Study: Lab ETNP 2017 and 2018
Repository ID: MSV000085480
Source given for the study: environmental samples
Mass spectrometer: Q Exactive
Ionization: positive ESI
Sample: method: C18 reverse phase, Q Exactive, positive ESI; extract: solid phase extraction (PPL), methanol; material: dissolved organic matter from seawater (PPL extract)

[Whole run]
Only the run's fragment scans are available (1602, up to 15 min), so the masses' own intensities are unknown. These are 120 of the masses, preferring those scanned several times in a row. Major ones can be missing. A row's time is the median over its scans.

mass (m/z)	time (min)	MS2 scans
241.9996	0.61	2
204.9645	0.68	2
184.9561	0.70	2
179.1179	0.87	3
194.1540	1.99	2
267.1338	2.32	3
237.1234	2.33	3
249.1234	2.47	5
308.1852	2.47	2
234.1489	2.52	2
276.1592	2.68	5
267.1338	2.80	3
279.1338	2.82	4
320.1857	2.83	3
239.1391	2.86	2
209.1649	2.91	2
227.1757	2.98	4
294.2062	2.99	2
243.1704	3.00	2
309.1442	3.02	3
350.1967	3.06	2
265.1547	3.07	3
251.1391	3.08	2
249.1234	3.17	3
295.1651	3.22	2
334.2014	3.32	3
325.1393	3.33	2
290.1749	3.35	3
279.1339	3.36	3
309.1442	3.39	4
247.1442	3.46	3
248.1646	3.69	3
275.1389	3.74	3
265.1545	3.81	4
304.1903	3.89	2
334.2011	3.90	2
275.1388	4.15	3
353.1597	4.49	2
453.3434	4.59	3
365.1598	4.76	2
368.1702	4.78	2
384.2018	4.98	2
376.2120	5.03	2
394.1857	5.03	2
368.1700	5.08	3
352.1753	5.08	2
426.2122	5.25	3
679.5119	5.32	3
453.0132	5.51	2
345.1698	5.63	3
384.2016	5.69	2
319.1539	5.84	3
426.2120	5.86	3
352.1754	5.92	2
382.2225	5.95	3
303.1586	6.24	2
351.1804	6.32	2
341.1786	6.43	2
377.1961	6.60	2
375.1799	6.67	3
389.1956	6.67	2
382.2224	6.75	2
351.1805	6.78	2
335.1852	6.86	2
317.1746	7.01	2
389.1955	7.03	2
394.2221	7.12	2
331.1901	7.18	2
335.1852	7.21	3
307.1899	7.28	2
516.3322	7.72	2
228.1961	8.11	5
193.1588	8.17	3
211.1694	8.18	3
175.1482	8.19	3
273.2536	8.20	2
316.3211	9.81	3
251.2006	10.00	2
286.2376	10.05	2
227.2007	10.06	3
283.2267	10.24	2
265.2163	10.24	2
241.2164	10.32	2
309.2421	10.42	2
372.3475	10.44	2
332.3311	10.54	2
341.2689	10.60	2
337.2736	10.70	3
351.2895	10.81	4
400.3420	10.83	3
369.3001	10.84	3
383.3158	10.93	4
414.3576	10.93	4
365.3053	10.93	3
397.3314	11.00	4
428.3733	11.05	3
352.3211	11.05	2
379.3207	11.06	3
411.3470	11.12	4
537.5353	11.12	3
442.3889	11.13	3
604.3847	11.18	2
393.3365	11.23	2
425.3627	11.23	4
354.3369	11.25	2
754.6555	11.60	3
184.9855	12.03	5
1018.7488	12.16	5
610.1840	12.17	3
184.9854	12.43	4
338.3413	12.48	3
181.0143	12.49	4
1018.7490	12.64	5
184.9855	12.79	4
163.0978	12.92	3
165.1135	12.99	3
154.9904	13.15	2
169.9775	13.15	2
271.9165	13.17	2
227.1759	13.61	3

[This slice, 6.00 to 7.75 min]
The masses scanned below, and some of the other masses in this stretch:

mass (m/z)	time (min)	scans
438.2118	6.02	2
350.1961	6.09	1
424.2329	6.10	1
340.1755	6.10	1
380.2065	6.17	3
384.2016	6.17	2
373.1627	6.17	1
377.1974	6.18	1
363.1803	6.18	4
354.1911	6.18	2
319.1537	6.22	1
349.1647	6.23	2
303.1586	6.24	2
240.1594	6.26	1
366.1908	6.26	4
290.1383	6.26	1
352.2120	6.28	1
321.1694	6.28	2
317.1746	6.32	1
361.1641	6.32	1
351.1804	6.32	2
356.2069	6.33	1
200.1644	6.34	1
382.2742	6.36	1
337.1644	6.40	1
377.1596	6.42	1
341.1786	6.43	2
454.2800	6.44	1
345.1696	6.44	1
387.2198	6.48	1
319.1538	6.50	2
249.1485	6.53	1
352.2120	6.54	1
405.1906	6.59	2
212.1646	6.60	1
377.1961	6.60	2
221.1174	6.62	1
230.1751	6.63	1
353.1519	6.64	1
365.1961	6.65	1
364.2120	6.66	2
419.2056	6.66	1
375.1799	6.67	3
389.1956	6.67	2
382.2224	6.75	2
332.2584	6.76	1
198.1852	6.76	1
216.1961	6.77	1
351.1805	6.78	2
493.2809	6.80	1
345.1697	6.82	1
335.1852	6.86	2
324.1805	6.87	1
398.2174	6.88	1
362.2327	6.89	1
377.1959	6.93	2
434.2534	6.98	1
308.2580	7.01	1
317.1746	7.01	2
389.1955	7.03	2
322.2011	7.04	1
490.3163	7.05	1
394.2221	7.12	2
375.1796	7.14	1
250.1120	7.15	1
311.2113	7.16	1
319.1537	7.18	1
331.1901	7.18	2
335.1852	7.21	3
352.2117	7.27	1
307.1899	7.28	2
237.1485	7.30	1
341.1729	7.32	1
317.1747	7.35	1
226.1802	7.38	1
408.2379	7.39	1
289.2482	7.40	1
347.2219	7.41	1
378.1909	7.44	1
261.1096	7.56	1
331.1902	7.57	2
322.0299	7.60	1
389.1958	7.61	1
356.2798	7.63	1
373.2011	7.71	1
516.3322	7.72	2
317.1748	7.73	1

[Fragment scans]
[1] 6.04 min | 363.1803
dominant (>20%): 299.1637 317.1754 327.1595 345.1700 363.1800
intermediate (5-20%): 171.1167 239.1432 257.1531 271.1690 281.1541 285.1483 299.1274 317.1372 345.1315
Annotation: Composition C20H27O6+; not identified further. Estimated probability 1.00.
Peaks: 171.1167 = C13H15+; 239.1432 = C17H19O+; 257.1531 = C17H21O2+; 271.1690 = C18H23O2+; 281.1541 = C19H21O2+; 285.1483 = C18H21O3+; 299.1274 = C18H19O4+; 299.1637 = C19H23O3+; 317.1372 = C18H21O5+; 317.1754 = C19H25O4+; 327.1595 = C20H23O4+; 345.1700 = C20H25O5+; 363.1800 = C20H27O6+ precursor

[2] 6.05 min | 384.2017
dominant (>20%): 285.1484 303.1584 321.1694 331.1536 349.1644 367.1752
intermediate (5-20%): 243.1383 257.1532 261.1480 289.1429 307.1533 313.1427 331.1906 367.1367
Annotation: Ion C19H30NO7+, likely [M+NH4]+ of C19H26O7; structure open. Estimated probability 0.95.
Peaks: 243.1383 = C16H19O2+; 257.1532 = C17H21O2+; 261.1480 = C16H21O3+; 285.1484 = C18H21O3+; 289.1429 = C17H21O4+; 303.1584 = C18H23O4+; 307.1533 = C17H23O5+; 313.1427 = C19H21O4+; 321.1694 = C18H25O5+; 331.1536 = C19H23O5+; 349.1644 = C19H25O6+; 367.1752 = C19H27O7+

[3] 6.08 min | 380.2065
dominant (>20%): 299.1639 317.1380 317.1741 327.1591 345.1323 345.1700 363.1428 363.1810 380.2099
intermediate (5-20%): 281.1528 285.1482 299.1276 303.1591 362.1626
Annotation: Ion C20H30NO6+, likely [M+NH4]+ of C20H26O6; structure open. Estimated probability 0.96.
Peaks: 281.1528 = C19H21O2+; 285.1482 = C18H21O3+; 299.1276 = C18H19O4+; 299.1639 = C19H23O3+; 303.1591 = C18H23O4+; 317.1380 = C18H21O5+; 317.1741 = C19H25O4+; 327.1591 = C20H23O4+; 345.1700 = C20H25O5+; 363.1810 = C20H27O6+; 380.2099 = C20H30NO6+ precursor

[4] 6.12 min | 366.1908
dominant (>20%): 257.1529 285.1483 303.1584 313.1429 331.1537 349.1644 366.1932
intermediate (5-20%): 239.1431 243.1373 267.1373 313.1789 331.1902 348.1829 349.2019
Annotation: Composition C19H28NO6+; not identified further. Estimated probability 1.00.
Peaks: 239.1431 = C17H19O+; 243.1373 = C16H19O2+; 257.1529 = C17H21O2+; 267.1373 = C18H19O2+; 285.1483 = C18H21O3+; 303.1584 = C18H23O4+; 313.1429 = C19H21O4+; 331.1537 = C19H23O5+; 349.1644 = C19H25O6+; 366.1932 = C19H28NO6+ precursor

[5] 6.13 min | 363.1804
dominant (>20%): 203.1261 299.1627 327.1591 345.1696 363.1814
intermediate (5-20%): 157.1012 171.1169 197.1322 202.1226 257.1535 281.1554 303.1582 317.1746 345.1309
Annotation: Ion C20H27O6+, likely [M+H]+ of C20H26O6; structure open. Estimated probability 0.93.
Peaks: 157.1012 = C12H13+; 171.1169 = C13H15+; 197.1322 = C15H17+; 257.1535 = C17H21O2+; 303.1582 = C18H23O4+; 317.1746 = C19H25O4+; 327.1591 = C20H23O4+; 345.1696 = C20H25O5+; 363.1814 = C20H27O6+ precursor

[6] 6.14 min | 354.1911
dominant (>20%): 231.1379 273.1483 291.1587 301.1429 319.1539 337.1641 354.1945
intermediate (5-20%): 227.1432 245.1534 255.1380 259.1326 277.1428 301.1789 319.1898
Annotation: Ion C18H28NO6+, likely [M+NH4]+ of C18H24O6; structure open. Estimated probability 0.99.
Peaks: 227.1432 = C16H19O+; 231.1379 = C15H19O2+; 245.1534 = C16H21O2+; 255.1380 = C17H19O2+; 259.1326 = C16H19O3+; 273.1483 = C17H21O3+; 277.1428 = C16H21O4+; 291.1587 = C17H23O4+; 301.1429 = C18H21O4+; 319.1539 = C18H23O5+; 337.1641 = C18H25O6+; 354.1945 = C18H28NO6+ precursor

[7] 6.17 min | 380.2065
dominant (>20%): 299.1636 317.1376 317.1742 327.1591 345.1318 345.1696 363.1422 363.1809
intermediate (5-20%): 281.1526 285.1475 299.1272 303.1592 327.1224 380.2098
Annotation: Ion C20H30NO6+, likely [M+NH4]+ of C20H26O6; structure open. Estimated probability 0.97.
Peaks: 281.1526 = C19H21O2+; 285.1475 = C18H21O3+; 299.1272 = C18H19O4+; 299.1636 = C19H23O3+; 303.1592 = C18H23O4+; 317.1376 = C18H21O5+; 317.1742 = C19H25O4+; 327.1591 = C20H23O4+; 345.1696 = C20H25O5+; 363.1809 = C20H27O6+; 380.2098 = C20H30NO6+ precursor

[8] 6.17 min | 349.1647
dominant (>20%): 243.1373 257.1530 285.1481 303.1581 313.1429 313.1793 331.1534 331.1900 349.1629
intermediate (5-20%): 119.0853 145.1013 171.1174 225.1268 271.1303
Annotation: Composition C19H25O6+; not identified further. Estimated probability 1.00.
Peaks: 119.0853 = C9H11+; 145.1013 = C11H13+; 171.1174 = C13H15+; 225.1268 = C16H17O+; 243.1373 = C16H19O2+; 257.1530 = C17H21O2+; 285.1481 = C18H21O3+; 303.1581 = C18H23O4+; 313.1429 = C19H21O4+; 331.1534 = C19H23O5+; 349.1629 = C19H25O6+ precursor

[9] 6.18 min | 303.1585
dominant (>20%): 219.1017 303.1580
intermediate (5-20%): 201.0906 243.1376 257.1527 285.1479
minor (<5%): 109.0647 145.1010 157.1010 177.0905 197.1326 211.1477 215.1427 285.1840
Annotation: Composition C18H23O4+; not identified further. Estimated probability 0.99.
Peaks: 109.0647 = C7H9O+; 145.1010 = C11H13+; 157.1010 = C12H13+; 177.0905 = C11H13O2+; 197.1326 = C15H17+; 201.0906 = C13H13O2+; 211.1477 = C16H19+; 215.1427 = C15H19O+; 219.1017 = C13H15O3+; 243.1376 = C16H19O2+; 257.1527 = C17H21O2+; 285.1479 = C18H21O3+; 303.1580 = C18H23O4+ precursor

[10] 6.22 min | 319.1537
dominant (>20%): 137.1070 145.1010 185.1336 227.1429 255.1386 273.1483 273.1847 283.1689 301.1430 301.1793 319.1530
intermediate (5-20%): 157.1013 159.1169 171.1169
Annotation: Composition C18H23O5+; not identified further. Possibly formed in the source. Estimated probability 1.00.
Peaks: 145.1010 = C11H13+; 157.1013 = C12H13+; 159.1169 = C12H15+; 171.1169 = C13H15+; 227.1429 = C16H19O+; 255.1386 = C17H19O2+; 273.1483 = C17H21O3+; 301.1430 = C18H21O4+; 319.1530 = C18H23O5+ precursor

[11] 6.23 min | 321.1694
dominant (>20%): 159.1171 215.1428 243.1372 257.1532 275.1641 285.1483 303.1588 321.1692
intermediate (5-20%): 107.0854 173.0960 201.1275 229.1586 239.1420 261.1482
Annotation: Composition C18H25O5+; not identified further. Estimated probability 1.00.
Peaks: 107.0854 = C8H11+; 159.1171 = C12H15+; 173.0960 = C12H13O+; 201.1275 = C14H17O+; 215.1428 = C15H19O+; 229.1586 = C16H21O+; 243.1372 = C16H19O2+; 257.1532 = C17H21O2+; 261.1482 = C16H21O3+; 275.1641 = C17H23O3+; 285.1483 = C18H21O3+; 303.1588 = C18H23O4+; 321.1692 = C18H25O5+ precursor

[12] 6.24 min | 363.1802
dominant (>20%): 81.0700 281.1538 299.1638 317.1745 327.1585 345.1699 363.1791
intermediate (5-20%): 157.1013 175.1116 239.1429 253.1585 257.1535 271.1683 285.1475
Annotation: Composition C20H27O6+; not identified further. Estimated probability 1.00.
Peaks: 81.0700 = C6H9+; 157.1013 = C12H13+; 175.1116 = C12H15O+; 239.1429 = C17H19O+; 253.1585 = C18H21O+; 257.1535 = C17H21O2+; 271.1683 = C18H23O2+; 281.1538 = C19H21O2+; 285.1475 = C18H21O3+; 299.1638 = C19H23O3+; 317.1745 = C19H25O4+; 327.1585 = C20H23O4+; 345.1699 = C20H25O5+; 363.1791 = C20H27O6+ precursor

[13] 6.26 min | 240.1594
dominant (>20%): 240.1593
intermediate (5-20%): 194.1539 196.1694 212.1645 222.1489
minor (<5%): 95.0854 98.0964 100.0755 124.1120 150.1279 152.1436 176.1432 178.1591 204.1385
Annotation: Composition C13H22NO3+; not identified further. Estimated probability 1.00.
Peaks: 95.0854 = C7H11+; 98.0964 = C6H12N+; 100.0755 = C5H10NO+; 124.1120 = C8H14N+; 150.1279 = C10H16N+; 152.1436 = C10H18N+; 176.1432 = C12H18N+; 178.1591 = C12H20N+; 194.1539 = C12H20NO+; 196.1694 = C12H22NO+; 204.1385 = C13H18NO+; 212.1645 = C12H22NO2+; 222.1489 = C13H20NO2+; 240.1593 = C13H22NO3+ precursor

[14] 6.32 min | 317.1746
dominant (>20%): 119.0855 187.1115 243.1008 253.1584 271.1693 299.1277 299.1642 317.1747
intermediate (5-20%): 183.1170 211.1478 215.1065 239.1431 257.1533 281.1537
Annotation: Composition C19H25O4+; not identified further. Estimated probability 1.00.
Peaks: 119.0855 = C9H11+; 183.1170 = C14H15+; 187.1115 = C13H15O+; 211.1478 = C16H19+; 215.1065 = C14H15O2+; 239.1431 = C17H19O+; 243.1008 = C15H15O3+; 253.1584 = C18H21O+; 257.1533 = C17H21O2+; 271.1693 = C18H23O2+; 281.1537 = C19H21O2+; 299.1642 = C19H23O3+; 317.1747 = C19H25O4+ precursor

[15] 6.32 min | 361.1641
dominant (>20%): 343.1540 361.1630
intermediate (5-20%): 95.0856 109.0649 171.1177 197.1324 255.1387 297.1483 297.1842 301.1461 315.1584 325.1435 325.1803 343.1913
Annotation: Composition C20H25O6+; not identified further. Estimated probability 1.00.
Peaks: 95.0856 = C7H11+; 109.0649 = C7H9O+; 171.1177 = C13H15+; 197.1324 = C15H17+; 255.1387 = C17H19O2+; 297.1483 = C19H21O3+; 315.1584 = C19H23O4+; 325.1435 = C20H21O4+; 343.1540 = C20H23O5+; 361.1630 = C20H25O6+ precursor

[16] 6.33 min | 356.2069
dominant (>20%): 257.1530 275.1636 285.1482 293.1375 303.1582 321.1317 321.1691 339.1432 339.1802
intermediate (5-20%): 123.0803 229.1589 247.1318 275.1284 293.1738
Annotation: Composition C18H30NO6+; not identified further. Estimated probability 1.00.
Peaks: 123.0803 = C8H11O+; 229.1589 = C16H21O+; 257.1530 = C17H21O2+; 275.1284 = C16H19O4+; 275.1636 = C17H23O3+; 285.1482 = C18H21O3+; 293.1375 = C16H21O5+; 293.1738 = C17H25O4+; 303.1582 = C18H23O4+; 321.1691 = C18H25O5+; 339.1802 = C18H27O6+

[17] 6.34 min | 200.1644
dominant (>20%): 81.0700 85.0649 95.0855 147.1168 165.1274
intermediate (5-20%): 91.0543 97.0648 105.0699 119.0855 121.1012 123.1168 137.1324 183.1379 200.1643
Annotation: Composition C11H22NO2+; not identified further. Estimated probability 0.96.
Peaks: 81.0700 = C6H9+; 85.0649 = C5H9O+; 91.0543 = C7H7+; 95.0855 = C7H11+; 97.0648 = C6H9O+; 105.0699 = C8H9+; 119.0855 = C9H11+; 121.1012 = C9H13+; 123.1168 = C9H15+; 137.1324 = C10H17+; 147.1168 = C11H15+; 165.1274 = C11H17O+; 183.1379 = C11H19O2+; 200.1643 = C11H22NO2+ precursor

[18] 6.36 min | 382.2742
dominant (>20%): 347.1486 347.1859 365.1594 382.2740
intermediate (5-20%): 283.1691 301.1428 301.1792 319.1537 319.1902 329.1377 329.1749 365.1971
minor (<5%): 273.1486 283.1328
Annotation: Unassigned.

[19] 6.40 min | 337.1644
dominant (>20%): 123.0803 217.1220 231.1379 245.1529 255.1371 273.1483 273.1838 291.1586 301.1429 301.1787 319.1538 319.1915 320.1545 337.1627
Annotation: Ion C18H25O6+, likely [M+H]+ of C18H24O6; structure open. Estimated probability 0.95.
Peaks: 123.0803 = C8H11O+; 217.1220 = C14H17O2+; 231.1379 = C15H19O2+; 245.1529 = C16H21O2+; 255.1371 = C17H19O2+; 273.1483 = C17H21O3+; 291.1586 = C17H23O4+; 301.1429 = C18H21O4+; 319.1538 = C18H23O5+; 337.1627 = C18H25O6+ precursor

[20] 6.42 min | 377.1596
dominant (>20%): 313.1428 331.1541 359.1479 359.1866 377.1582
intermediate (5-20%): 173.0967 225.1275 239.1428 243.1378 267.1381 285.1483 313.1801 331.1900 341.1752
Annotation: Ion C20H25O7+, likely [M+H]+ of C20H24O7; structure open. Estimated probability 0.94.
Peaks: 173.0967 = C12H13O+; 225.1275 = C16H17O+; 239.1428 = C17H19O+; 243.1378 = C16H19O2+; 267.1381 = C18H19O2+; 285.1483 = C18H21O3+; 313.1428 = C19H21O4+; 331.1541 = C19H23O5+; 359.1479 = C20H23O6+; 377.1582 = C20H25O7+ precursor
Structure candidates for C20H24O7 [M+H]+, most likely first: Ailanthone, C=C1C(O)C2(O)OCC34C(CC5C(C)=CC(=O)C(O)C5(C)C23)OC(=O)CC14 (45%); Shinjudilactone, CC1=CC(=O)C(O)C2(C)C1CC1OC(=O)CC3C(C)C4(O)C(=O)OCC13C42 (17%); C=C1CC23CC1CCC2C1(C(=O)O)CCC(=O)C(C)(C(=O)O)C1C3C(=O)O (5%); CC1C(O)C2OC(=O)C13CCC14CC(OC1=O)C(O)C(C)(O)C1=C4C3C2C1 (4%); Sculponin g, C=C1C(=O)C23CC1CC(O)C2C12COC4OC(O)C(C)(CCC1OC3=O)C42 (3%); not listed (26%)

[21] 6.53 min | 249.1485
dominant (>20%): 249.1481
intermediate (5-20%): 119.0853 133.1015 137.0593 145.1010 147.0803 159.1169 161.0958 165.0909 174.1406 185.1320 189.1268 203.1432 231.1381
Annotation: Ion C15H21O3+, likely [M+H]+ of C15H20O3; structure open. Estimated probability 0.76.
Peaks: 119.0853 = C9H11+; 133.1015 = C10H13+; 137.0593 = C8H9O2+; 145.1010 = C11H13+; 147.0803 = C10H11O+; 159.1169 = C12H15+; 161.0958 = C11H13O+; 165.0909 = C10H13O2+; 174.1406 = C13H18+•; 185.1320 = C14H17+; 189.1268 = C13H17O+; 203.1432 = C14H19O+; 231.1381 = C15H19O2+; 249.1481 = C15H21O3+ precursor

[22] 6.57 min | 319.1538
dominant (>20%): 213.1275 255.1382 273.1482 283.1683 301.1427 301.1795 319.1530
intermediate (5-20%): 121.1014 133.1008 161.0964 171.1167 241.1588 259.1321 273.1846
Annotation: Composition C18H23O5+; not identified further. Possibly formed in the source. Estimated probability 1.00.
Peaks: 121.1014 = C9H13+; 133.1008 = C10H13+; 161.0964 = C11H13O+; 171.1167 = C13H15+; 213.1275 = C15H17O+; 241.1588 = C17H21O+; 255.1382 = C17H19O2+; 259.1321 = C16H19O3+; 273.1482 = C17H21O3+; 301.1427 = C18H21O4+; 319.1530 = C18H23O5+ precursor

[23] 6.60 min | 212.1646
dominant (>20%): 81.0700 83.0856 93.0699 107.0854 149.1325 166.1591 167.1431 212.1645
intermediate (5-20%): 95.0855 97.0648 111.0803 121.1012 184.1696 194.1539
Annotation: Composition C12H22NO2+; not identified further. Estimated probability 1.00.
Peaks: 81.0700 = C6H9+; 83.0856 = C6H11+; 93.0699 = C7H9+; 95.0855 = C7H11+; 97.0648 = C6H9O+; 107.0854 = C8H11+; 111.0803 = C7H11O+; 121.1012 = C9H13+; 149.1325 = C11H17+; 166.1591 = C11H20N+; 167.1431 = C11H19O+; 184.1696 = C11H22NO+; 194.1539 = C12H20NO+; 212.1645 = C12H22NO2+ precursor

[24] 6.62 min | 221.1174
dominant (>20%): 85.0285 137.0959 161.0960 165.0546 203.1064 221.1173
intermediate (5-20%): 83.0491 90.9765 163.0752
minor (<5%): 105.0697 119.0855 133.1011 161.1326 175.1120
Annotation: Composition C13H17O3+; not identified further. Estimated probability 1.00.
Peaks: 83.0491 = C5H7O+; 85.0285 = C4H5O2+; 137.0959 = C9H13O+; 161.0960 = C11H13O+; 163.0752 = C10H11O2+; 165.0546 = C9H9O3+; 175.1120 = C12H15O+; 203.1064 = C13H15O2+; 221.1173 = C13H17O3+ precursor

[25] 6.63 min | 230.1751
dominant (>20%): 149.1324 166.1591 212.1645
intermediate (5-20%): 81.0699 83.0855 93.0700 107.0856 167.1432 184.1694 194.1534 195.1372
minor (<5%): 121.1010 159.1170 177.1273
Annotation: Ion C12H24NO3+, likely [M+H]+ of C12H23NO3; structure open. Estimated probability 0.98. Likely class: Fatty Acyls.
Peaks: 81.0699 = C6H9+; 83.0855 = C6H11+; 93.0700 = C7H9+; 107.0856 = C8H11+; 121.1010 = C9H13+; 149.1324 = C11H17+; 166.1591 = C11H20N+; 167.1432 = C11H19O+; 177.1273 = C12H17O+; 184.1694 = C11H22NO+; 194.1534 = C12H20NO+; 195.1372 = C12H19O2+; 212.1645 = C12H22NO2+
Structure candidates for C12H23NO3 [M+H]+, most likely first: 12-amino-12-oxododecanoic acid, NC(=O)CCCCCCCCCCC(=O)O (in silico) (21%); not listed (79%)

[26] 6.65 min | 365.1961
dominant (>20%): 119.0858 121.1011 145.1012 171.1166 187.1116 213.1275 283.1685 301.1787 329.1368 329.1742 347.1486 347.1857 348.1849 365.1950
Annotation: Composition C20H29O6+; not identified further. Estimated probability 1.00.
Peaks: 119.0858 = C9H11+; 121.1011 = C9H13+; 145.1012 = C11H13+; 171.1166 = C13H15+; 187.1116 = C13H15O+; 213.1275 = C15H17O+; 283.1685 = C19H23O2+; 301.1787 = C19H25O3+; 329.1742 = C20H25O4+; 347.1857 = C20H27O5+; 365.1950 = C20H29O6+ precursor

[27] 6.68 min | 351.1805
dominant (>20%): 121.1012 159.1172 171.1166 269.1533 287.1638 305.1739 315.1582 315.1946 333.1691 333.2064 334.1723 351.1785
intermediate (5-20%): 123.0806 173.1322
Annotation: Composition C19H27O6+; not identified further. Estimated probability 1.00.
Peaks: 121.1012 = C9H13+; 123.0806 = C8H11O+; 159.1172 = C12H15+; 171.1166 = C13H15+; 173.1322 = C13H17+; 269.1533 = C18H21O2+; 287.1638 = C18H23O3+; 305.1739 = C18H25O4+; 315.1582 = C19H23O4+; 333.1691 = C19H25O5+; 351.1785 = C19H27O6+ precursor

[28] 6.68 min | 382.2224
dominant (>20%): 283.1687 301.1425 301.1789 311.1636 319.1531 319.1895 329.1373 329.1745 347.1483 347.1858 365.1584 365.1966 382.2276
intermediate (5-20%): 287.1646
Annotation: Ion C20H32NO6+, likely [M+NH4]+ of C20H28O6; structure open. Estimated probability 0.94.
Peaks: 283.1687 = C19H23O2+; 287.1646 = C18H23O3+; 301.1425 = C18H21O4+; 301.1789 = C19H25O3+; 311.1636 = C20H23O3+; 319.1531 = C18H23O5+; 319.1895 = C19H27O4+; 329.1745 = C20H25O4+; 347.1858 = C20H27O5+; 365.1966 = C20H29O6+

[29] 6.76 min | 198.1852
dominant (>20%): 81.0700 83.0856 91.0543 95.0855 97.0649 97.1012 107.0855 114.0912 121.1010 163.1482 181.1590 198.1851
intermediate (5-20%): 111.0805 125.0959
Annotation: Level 3: related to the [M+H-H2O]+ ion of 3-hydroxylauric acid, CCCCCCCCCC(O)CC(=O)O, with +HN -O (-0.9840 Da). (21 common, 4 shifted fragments) That gives C12H24NO+. Most simply O replaced by NH (such as acid to amide), position undetermined.
Peaks: 81.0700 = C6H9+; 83.0856 = C6H11+; 95.0855 = C7H11+; 97.0649 = C6H9O+; 97.1012 = C7H13+; 107.0855 = C8H11+; 111.0805 = C7H11O+; 114.0912 = C6H12NO+; 121.1010 = C9H13+; 125.0959 = C8H13O+; 163.1482 = C12H19+; 181.1590 = C12H21O+; 198.1851 = C12H24NO+ precursor

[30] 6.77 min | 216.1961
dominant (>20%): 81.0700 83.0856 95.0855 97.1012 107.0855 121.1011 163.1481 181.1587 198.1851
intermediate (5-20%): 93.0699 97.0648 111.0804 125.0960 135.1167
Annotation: Composition C12H26NO2+; not identified further. Estimated probability 1.00.
Peaks: 81.0700 = C6H9+; 83.0856 = C6H11+; 93.0699 = C7H9+; 95.0855 = C7H11+; 97.0648 = C6H9O+; 97.1012 = C7H13+; 107.0855 = C8H11+; 111.0804 = C7H11O+; 121.1011 = C9H13+; 135.1167 = C10H15+; 163.1481 = C12H19+; 181.1587 = C12H21O+; 198.1851 = C12H24NO+

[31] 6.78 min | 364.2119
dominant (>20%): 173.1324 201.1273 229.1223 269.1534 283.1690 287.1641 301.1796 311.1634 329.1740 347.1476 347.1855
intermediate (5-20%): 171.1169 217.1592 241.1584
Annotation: Ion C20H30NO5+, likely [M+NH4]+ of C20H26O5; structure open. Estimated probability 0.99.
Peaks: 171.1169 = C13H15+; 173.1324 = C13H17+; 201.1273 = C14H17O+; 217.1592 = C15H21O+; 229.1223 = C15H17O2+; 241.1584 = C17H21O+; 269.1534 = C18H21O2+; 283.1690 = C19H23O2+; 287.1641 = C18H23O3+; 301.1796 = C19H25O3+; 311.1634 = C20H23O3+; 329.1740 = C20H25O4+; 347.1855 = C20H27O5+

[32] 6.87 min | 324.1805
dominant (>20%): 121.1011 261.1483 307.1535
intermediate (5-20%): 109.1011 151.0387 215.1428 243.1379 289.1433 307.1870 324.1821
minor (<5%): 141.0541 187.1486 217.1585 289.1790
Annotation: Composition C17H26NO5+; not identified further. Estimated probability 1.00.
Peaks: 109.1011 = C8H13+; 121.1011 = C9H13+; 141.0541 = C7H9O3+; 151.0387 = C8H7O3+; 215.1428 = C15H19O+; 243.1379 = C16H19O2+; 261.1483 = C16H21O3+; 289.1433 = C17H21O4+; 307.1535 = C17H23O5+; 324.1821 = C17H26NO5+ precursor

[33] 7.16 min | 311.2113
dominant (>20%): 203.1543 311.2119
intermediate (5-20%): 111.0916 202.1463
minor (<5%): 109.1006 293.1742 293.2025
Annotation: Ion formula probably C20H27N2O+. Estimated probability 0.79.
Peaks: 111.0916 = C6H11N2+; 202.1463 = C13H18N2+•; 203.1543 = C13H19N2+; 311.2119 = C20H27N2O+ precursor

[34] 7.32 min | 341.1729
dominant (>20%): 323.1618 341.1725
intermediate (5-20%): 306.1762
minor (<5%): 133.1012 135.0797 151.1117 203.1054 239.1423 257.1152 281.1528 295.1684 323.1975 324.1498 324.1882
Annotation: Ion formula probably C19H26NaO4+. Estimated probability 0.80.
Peaks: 133.1012 = C10H13+; 135.0797 = C9H11O+; 151.1117 = C10H15O+; 239.1423 = C17H19O+; 257.1152 = C14H18NaO3+; 281.1528 = C19H21O2+; 323.1618 = C19H24NaO3+; 341.1725 = C19H26NaO4+ precursor

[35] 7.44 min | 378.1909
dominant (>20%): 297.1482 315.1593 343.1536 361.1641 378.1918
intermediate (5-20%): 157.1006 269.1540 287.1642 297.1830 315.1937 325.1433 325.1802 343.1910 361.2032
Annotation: Ion C20H28NO6+, likely [M+NH4]+ of C20H24O6; structure open. Estimated probability 0.95.
Peaks: 157.1006 = C12H13+; 269.1540 = C18H21O2+; 287.1642 = C18H23O3+; 297.1482 = C19H21O3+; 315.1593 = C19H23O4+; 325.1433 = C20H21O4+; 343.1536 = C20H23O5+; 361.1641 = C20H25O6+; 378.1918 = C20H28NO6+ precursor

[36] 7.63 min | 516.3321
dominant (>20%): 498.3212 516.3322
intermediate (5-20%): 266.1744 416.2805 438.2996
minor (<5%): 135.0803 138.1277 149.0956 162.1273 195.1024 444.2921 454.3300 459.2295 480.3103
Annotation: Composition C30H46NO6+; not identified further. Estimated probability 1.00.
Peaks: 266.1744 = C15H24NO3+; 416.2805 = C25H38NO4+; 438.2996 = C28H40NO3+; 454.3300 = C29H44NO3+; 498.3212 = C30H44NO5+; 516.3322 = C30H46NO6+ precursor

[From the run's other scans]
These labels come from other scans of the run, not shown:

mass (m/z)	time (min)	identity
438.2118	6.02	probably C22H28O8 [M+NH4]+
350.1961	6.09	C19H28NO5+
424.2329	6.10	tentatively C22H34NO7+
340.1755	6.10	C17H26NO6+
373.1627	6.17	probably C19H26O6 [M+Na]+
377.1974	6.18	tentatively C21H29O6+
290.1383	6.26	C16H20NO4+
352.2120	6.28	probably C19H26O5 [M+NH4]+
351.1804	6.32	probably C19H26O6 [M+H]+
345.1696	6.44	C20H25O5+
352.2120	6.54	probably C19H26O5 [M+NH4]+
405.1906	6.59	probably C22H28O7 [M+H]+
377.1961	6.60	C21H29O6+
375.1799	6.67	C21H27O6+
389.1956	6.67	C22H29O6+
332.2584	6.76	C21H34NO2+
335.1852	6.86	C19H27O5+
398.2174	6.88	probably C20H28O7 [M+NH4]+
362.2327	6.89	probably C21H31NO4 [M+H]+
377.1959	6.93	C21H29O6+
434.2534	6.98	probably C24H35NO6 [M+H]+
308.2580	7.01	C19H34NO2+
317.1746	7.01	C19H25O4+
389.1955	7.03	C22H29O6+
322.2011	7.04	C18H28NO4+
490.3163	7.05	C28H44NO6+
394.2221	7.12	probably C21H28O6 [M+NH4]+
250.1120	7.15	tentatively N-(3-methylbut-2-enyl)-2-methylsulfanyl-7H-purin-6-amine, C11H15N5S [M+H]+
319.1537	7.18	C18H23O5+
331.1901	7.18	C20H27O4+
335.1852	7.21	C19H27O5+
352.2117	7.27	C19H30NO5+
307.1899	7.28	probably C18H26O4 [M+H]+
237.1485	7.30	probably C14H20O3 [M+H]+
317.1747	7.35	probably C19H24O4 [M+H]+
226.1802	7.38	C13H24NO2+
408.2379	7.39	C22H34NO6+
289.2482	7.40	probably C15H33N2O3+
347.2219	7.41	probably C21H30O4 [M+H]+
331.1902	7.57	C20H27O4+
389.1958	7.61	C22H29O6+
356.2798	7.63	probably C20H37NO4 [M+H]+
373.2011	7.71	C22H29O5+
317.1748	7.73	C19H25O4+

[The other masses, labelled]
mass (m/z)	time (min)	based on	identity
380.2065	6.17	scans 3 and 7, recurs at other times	probably C20H26O6 [M+NH4]+ (perhaps background, or a peak's tail)
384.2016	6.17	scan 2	probably C19H26O7 [M+NH4]+
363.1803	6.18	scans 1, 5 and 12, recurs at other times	probably C20H26O6 [M+H]+ (perhaps background, or a peak's tail)
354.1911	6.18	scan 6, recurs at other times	probably C18H24O6 [M+NH4]+ (perhaps background, or a peak's tail)
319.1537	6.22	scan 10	C18H23O5+
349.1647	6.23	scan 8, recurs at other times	C19H25O6+ (perhaps background, or a peak's tail)
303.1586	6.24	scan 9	C18H23O4+
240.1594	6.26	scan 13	C13H22NO3+
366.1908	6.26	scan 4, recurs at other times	C19H28NO6+ (perhaps background, or a peak's tail)
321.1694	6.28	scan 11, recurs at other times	C18H25O5+ (perhaps background, or a peak's tail)
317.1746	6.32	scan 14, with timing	probably [M+H-H2O]+ of the molecule that gives 352.2120 (C19H26O5)
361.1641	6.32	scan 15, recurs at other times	C20H25O6+ (perhaps background, or a peak's tail)
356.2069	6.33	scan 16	C18H30NO6+
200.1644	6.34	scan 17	C11H22NO2+
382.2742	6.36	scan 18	unknown
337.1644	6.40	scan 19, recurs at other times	probably C18H24O6 [M+H]+ (perhaps background, or a peak's tail)
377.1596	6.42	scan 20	probably C20H24O7 [M+H]+
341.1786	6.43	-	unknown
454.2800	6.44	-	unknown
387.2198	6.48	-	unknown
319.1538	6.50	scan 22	C18H23O5+
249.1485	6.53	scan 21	probably C15H20O3 [M+H]+
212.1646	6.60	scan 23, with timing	probably [M+H-H2O]+ of the molecule that gives 230.1751 (C12H23NO3)
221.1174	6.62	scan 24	C13H17O3+
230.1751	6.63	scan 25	probably C12H23NO3 [M+H]+
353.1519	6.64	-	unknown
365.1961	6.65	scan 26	C20H29O6+
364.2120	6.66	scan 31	probably C20H26O5 [M+NH4]+
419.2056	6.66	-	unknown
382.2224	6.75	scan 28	probably C20H28O6 [M+NH4]+
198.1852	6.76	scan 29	C12H24NO+
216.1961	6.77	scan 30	C12H26NO2+
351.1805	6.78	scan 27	C19H27O6+
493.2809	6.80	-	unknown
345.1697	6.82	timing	probably [M+H-2H2O]+ of the molecule that gives 398.2174 (C20H28O7)
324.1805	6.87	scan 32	C17H26NO5+
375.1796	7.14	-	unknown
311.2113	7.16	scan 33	tentatively C20H27N2O+
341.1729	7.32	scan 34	tentatively C19H26NaO4+
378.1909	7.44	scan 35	probably C20H24O6 [M+NH4]+
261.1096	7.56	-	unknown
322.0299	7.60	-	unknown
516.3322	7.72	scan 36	C30H46NO6+

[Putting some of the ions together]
- At 6.28 min, 2 masses probably come from one molecule, C19H26O5: 352.2120 [M+NH4]+ and 317.1746 [M+H-H2O]+.
- At 6.63 min, 2 masses probably come from one molecule, C12H23NO3: 230.1751 [M+H]+ and 212.1646 [M+H-H2O]+.
- At 6.88 min, 2 masses probably come from one molecule, C20H28O7: 398.2174 [M+NH4]+ and 345.1697 [M+H-2H2O]+.